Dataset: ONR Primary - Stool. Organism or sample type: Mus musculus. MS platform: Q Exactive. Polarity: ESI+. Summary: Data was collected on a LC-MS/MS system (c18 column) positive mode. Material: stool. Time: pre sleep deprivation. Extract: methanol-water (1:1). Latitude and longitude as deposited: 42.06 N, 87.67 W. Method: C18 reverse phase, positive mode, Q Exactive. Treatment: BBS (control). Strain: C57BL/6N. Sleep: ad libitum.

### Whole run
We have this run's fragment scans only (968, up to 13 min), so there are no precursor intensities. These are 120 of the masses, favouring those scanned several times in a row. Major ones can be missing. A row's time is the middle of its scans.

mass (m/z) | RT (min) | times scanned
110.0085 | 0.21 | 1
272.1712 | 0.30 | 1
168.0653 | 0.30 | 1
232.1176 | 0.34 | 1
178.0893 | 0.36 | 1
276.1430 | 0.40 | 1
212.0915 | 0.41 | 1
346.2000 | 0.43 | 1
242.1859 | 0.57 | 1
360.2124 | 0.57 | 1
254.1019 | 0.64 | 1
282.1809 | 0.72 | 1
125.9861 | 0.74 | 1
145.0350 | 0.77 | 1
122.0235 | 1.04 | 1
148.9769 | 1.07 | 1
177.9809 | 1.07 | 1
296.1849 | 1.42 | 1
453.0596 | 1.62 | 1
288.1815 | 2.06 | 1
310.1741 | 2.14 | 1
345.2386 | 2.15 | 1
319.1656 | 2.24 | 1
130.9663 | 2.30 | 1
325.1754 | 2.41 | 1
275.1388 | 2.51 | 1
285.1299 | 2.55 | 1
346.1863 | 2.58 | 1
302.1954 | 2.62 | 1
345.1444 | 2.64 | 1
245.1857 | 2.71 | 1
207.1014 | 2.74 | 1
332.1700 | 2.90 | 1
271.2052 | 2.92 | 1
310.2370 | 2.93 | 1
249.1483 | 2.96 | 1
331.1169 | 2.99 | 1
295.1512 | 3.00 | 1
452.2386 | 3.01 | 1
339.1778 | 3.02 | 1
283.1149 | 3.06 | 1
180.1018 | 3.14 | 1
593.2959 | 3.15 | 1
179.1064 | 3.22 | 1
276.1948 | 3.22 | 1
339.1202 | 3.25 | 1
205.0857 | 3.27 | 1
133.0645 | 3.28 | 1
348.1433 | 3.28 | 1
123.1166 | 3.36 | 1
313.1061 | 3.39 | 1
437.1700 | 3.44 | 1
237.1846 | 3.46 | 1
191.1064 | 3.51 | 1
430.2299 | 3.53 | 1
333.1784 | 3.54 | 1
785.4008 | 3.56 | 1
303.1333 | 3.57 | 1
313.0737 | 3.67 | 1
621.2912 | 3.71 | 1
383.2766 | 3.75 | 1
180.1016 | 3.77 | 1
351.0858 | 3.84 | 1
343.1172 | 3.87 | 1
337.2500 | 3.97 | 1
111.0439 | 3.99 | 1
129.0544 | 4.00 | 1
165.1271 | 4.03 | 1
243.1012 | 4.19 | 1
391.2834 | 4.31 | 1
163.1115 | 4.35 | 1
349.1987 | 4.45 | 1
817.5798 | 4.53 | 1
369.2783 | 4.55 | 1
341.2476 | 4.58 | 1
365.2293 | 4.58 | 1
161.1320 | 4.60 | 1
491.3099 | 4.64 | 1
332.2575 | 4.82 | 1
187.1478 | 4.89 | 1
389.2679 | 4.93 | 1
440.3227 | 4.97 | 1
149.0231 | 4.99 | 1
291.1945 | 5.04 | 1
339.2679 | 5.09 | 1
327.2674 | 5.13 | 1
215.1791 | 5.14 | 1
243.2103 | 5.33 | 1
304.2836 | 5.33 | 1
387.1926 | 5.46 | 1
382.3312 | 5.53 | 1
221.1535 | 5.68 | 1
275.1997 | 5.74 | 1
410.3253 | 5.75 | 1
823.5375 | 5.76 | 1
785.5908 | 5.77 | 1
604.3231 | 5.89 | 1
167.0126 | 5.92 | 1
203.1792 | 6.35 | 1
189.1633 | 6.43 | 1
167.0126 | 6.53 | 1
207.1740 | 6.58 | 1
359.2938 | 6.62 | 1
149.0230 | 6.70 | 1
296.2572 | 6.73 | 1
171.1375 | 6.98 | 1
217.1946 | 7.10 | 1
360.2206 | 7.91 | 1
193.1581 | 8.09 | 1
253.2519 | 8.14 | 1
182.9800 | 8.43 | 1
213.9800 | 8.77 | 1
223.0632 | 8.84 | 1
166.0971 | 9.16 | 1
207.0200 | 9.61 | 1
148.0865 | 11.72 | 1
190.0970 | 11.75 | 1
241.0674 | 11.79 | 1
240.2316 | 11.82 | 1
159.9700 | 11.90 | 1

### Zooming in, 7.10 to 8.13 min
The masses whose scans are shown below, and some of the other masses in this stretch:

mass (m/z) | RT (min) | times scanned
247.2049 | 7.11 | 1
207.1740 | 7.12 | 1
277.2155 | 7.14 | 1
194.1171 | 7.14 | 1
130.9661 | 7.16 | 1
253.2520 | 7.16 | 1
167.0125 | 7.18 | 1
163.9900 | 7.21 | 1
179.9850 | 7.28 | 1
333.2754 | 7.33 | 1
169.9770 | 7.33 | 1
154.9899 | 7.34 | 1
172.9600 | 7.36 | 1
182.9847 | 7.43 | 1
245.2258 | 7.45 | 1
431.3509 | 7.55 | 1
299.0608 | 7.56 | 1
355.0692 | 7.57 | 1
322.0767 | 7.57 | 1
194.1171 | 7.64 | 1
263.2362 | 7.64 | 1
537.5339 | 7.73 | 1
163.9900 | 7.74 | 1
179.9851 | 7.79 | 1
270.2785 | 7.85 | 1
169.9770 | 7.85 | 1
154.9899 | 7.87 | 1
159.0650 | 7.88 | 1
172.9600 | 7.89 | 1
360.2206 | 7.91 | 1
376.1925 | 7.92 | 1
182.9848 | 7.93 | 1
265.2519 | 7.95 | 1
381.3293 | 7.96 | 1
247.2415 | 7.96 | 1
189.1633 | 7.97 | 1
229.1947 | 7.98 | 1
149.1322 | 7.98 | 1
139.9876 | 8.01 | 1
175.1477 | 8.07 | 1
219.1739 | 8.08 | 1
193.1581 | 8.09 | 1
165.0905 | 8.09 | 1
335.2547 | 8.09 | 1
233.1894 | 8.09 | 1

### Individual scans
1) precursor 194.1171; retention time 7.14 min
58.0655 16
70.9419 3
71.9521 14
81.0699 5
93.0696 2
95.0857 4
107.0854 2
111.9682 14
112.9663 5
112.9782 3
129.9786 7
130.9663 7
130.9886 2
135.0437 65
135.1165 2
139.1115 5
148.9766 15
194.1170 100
[M]+ of C11H16NO2; best candidate, uncertain: (4-carboxyphenyl)methyl-trimethylazanium, C[N+](C)(C)Cc1ccc(C(=O)O)cc1. Estimated probability 0.51.
Peak formulas, by exact mass: 58.0655 C3H8N+; 81.0699 C6H9+; 95.0857 C7H11+; 135.0437 C8H7O2+; 139.1115 C9H15O+; 194.1170 C11H16NO2+ precursor
Candidates for C11H16NO2 [M]+, with the chance of each: 0.51 (4-carboxyphenyl)methyl-trimethylazanium, C[N+](C)(C)Cc1ccc(C(=O)O)cc1; 0.49 not listed

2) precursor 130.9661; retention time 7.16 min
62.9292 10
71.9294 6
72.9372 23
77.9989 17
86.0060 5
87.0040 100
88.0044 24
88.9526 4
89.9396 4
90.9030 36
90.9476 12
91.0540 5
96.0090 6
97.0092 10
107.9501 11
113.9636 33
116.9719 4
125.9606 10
Reads as inorganic or metal-containing ion. Estimated probability 0.80.

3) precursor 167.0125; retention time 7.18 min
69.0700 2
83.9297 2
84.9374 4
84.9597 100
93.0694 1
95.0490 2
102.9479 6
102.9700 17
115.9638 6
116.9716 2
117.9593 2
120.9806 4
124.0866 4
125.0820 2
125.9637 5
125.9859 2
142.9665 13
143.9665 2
Reads as inorganic or metal-containing ion. Estimated probability 0.80.

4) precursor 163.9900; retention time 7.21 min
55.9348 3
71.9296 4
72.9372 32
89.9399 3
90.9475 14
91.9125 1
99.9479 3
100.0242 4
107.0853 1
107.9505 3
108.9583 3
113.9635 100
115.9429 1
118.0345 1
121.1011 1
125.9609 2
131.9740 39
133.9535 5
Reads as inorganic or metal-containing ion. Estimated probability 0.80.

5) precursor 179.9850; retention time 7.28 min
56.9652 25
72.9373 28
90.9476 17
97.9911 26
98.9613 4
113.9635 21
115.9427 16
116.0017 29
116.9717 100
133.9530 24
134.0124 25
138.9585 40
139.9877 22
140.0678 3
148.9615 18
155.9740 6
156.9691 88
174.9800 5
Reads as iron adduct ion (FeC5H6N3O+). Estimated probability 0.94.

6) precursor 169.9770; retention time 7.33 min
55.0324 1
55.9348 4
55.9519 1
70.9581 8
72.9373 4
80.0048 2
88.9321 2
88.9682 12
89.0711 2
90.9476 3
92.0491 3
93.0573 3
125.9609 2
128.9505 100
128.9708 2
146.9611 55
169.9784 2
Reads as inorganic or metal-containing ion. Estimated probability 0.80.

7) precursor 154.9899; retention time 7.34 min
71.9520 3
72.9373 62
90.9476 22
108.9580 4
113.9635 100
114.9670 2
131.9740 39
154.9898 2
Reads as inorganic or metal-containing ion. Estimated probability 0.80.

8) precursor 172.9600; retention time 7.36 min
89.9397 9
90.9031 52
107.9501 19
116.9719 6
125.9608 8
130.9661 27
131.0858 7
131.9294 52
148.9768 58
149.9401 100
Reads as inorganic or metal-containing ion. Estimated probability 0.80.

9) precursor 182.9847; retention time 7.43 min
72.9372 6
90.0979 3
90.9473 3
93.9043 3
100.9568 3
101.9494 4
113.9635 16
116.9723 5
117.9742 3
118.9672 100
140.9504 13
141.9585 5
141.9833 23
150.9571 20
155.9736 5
Reads as inorganic or metal-containing ion. Estimated probability 0.80.

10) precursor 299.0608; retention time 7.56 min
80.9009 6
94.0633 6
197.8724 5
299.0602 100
Best ion formula, uncertain: C12H16N2O3PS+. A better scan would help confirm this.

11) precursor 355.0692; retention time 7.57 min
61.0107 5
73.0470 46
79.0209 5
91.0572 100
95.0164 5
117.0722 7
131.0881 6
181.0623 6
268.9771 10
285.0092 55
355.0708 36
Reads as siloxane background ion. Estimated probability 0.95.

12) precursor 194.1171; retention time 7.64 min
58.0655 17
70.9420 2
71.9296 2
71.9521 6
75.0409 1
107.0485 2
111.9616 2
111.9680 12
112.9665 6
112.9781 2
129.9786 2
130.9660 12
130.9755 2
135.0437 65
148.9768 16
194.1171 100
[M]+ of C11H16NO2; best candidate, uncertain: (4-carboxyphenyl)methyl-trimethylazanium, C[N+](C)(C)Cc1ccc(C(=O)O)cc1. Estimated probability 0.53.
Peak formulas, by exact mass: 58.0655 C3H8N+; 135.0437 C8H7O2+; 194.1171 C11H16NO2+ precursor
Candidates for C11H16NO2 [M]+, with the chance of each: 0.53 (4-carboxyphenyl)methyl-trimethylazanium, C[N+](C)(C)Cc1ccc(C(=O)O)cc1; 0.47 not listed

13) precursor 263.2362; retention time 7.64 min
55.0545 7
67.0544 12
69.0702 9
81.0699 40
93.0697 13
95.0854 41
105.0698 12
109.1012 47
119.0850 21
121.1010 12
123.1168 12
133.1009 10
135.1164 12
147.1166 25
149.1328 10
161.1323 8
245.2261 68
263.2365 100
Composition C18H31O+; not identified further. Estimated probability 1.00. Class: Fatty Acyls.
Peak formulas, by exact mass: 55.0545 C4H7+; 67.0544 C5H7+; 69.0702 C5H9+; 81.0699 C6H9+; 93.0697 C7H9+; 95.0854 C7H11+; 105.0698 C8H9+; 109.1012 C8H13+; 119.0850 C9H11+; 121.1010 C9H13+; 123.1168 C9H15+; 133.1009 C10H13+; 135.1164 C10H15+; 147.1166 C11H15+; 149.1328 C11H17+; 161.1323 C12H17+; 245.2261 C18H29+; 263.2365 C18H31O+ precursor

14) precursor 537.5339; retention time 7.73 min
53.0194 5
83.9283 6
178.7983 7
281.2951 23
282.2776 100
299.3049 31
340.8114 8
Likely N-[2-(hexadecanoylamino)ethyl]hexadecanamide, CCCCCCCCCCCCCCCC(=O)NCCNC(=O)CCCCCCCCCCCCCCC or a close isomer (C34H68N2O2, [M+H]+). Estimated probability 0.72. Class: Fatty Acyls.
Peak formulas, by exact mass: 281.2951 C18H37N2+; 282.2776 C18H36NO+; 299.3049 C18H39N2O+

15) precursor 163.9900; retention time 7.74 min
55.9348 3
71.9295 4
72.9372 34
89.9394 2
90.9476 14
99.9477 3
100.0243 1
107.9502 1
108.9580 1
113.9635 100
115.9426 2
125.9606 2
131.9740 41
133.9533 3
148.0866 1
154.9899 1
Reads as inorganic or metal-containing ion. Estimated probability 0.80.

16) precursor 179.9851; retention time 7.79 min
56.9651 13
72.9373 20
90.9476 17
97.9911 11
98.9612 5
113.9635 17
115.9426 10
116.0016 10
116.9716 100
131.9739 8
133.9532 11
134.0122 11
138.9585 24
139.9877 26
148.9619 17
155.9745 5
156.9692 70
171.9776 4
Reads as iron adduct ion (FeC5H6N3O+). Estimated probability 0.97.

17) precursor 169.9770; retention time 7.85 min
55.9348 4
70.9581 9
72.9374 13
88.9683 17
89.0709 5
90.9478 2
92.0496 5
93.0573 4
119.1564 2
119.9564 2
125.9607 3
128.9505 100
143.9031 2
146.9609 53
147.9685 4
Reads as inorganic or metal-containing ion. Estimated probability 0.80.

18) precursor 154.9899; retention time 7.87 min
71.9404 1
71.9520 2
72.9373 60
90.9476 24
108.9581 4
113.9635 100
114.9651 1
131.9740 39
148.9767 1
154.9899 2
Reads as inorganic or metal-containing ion. Estimated probability 0.80.

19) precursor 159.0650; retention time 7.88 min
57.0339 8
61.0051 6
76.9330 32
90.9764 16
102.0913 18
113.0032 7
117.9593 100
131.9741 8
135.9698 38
Reads as inorganic or metal-containing ion. A better scan would help confirm this. Estimated probability 0.78.

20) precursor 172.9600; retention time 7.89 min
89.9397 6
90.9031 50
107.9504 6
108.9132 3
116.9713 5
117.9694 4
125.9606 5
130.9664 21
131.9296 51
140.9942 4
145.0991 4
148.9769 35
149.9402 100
Reads as inorganic or metal-containing ion. Estimated probability 0.80.

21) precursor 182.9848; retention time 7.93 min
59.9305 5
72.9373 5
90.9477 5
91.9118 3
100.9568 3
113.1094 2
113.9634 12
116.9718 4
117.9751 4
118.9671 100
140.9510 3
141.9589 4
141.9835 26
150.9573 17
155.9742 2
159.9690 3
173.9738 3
Reads as inorganic or metal-containing ion. Estimated probability 0.80.

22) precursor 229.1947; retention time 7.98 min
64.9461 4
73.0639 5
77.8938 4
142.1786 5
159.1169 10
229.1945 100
Composition C17H25+; not identified further. A better scan would help confirm this.

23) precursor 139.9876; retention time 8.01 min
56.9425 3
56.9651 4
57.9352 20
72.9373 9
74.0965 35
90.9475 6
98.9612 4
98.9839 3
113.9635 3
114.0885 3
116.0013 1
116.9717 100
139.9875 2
Reads as inorganic or metal-containing ion. Estimated probability 0.80.

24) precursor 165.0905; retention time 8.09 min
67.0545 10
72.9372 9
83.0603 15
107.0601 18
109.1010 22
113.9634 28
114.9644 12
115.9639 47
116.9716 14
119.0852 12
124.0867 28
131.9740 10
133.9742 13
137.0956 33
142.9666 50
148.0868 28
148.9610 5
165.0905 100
Composition C10H13O2+; not identified further. Much of the strong signal is not assigned to this ion.

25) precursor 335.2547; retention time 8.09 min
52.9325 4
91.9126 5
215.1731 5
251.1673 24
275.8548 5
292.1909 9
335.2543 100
Best ion formula, uncertain: C17H31N6O+. A better scan would help confirm this.

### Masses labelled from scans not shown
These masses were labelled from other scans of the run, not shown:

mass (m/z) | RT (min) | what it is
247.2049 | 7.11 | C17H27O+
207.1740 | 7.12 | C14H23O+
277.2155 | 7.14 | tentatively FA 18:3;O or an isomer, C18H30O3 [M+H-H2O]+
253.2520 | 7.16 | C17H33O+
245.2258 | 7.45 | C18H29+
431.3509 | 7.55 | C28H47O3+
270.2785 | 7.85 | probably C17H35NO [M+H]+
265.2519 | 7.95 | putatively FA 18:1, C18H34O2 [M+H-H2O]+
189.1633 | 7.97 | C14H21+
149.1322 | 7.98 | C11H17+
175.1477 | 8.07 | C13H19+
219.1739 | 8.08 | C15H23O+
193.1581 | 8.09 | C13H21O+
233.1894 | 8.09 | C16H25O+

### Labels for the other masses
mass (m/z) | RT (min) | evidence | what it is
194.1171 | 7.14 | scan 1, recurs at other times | tentatively (4-carboxyphenyl)methyl-trimethylazanium, C11H16NO2 [M]+, usually a lab contaminant (perhaps background, or a peak's tail)
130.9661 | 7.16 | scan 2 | probably an inorganic or metal-containing ion
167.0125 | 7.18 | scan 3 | probably an inorganic or metal-containing ion
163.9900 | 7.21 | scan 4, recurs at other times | probably an inorganic or metal-containing ion (perhaps background, or a peak's tail)
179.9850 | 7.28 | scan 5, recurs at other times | probably an iron adduct ion (perhaps background, or a peak's tail)
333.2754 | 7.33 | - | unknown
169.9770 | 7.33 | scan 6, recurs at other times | probably an inorganic or metal-containing ion (perhaps background, or a peak's tail)
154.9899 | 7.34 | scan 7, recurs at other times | probably an inorganic or metal-containing ion (perhaps background, or a peak's tail)
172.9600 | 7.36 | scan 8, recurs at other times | probably an inorganic or metal-containing ion (perhaps background, or a peak's tail)
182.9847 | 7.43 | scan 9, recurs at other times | probably an inorganic or metal-containing ion (perhaps background, or a peak's tail)
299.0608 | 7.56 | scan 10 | tentatively C12H16N2O3PS+
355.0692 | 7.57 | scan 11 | probably a siloxane background ion
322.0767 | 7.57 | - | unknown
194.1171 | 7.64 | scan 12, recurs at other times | tentatively (4-carboxyphenyl)methyl-trimethylazanium, C11H16NO2 [M]+, usually a lab contaminant (perhaps background, or a peak's tail)
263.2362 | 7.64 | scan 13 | C18H31O+
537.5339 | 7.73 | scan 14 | likely N-[2-(hexadecanoylamino)ethyl]hexadecanamide or an isomer, C34H68N2O2 [M+H]+, usually a lab contaminant
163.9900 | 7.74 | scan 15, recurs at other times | probably an inorganic or metal-containing ion (perhaps background, or a peak's tail)
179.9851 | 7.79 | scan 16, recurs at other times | probably an iron adduct ion (perhaps background, or a peak's tail)
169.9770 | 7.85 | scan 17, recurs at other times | probably an inorganic or metal-containing ion (perhaps background, or a peak's tail)
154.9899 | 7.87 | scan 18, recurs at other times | probably an inorganic or metal-containing ion (perhaps background, or a peak's tail)
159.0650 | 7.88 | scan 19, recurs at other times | probably an inorganic or metal-containing ion (perhaps background, or a peak's tail)
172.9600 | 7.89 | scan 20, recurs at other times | probably an inorganic or metal-containing ion (perhaps background, or a peak's tail)
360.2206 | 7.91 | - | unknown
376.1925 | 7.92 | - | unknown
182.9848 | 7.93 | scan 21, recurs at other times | probably an inorganic or metal-containing ion (perhaps background, or a peak's tail)
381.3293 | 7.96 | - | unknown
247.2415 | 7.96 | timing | probably [M+H-2H2O]+ of the molecule that gives 265.2519 (putatively FA 18:1)
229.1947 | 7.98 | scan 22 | probably C17H25+
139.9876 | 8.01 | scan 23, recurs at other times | probably an inorganic or metal-containing ion (perhaps background, or a peak's tail)
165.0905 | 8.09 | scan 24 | probably C10H13O2+ (the spectrum may be mixed)
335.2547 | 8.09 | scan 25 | tentatively C17H31N6O+

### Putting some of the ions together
- At 7.95 min, 2 masses probably come from one molecule, putatively FA 18:1 (C18H34O2): 265.2519 [M+H-H2O]+ and 247.2415 [M+H-2H2O]+.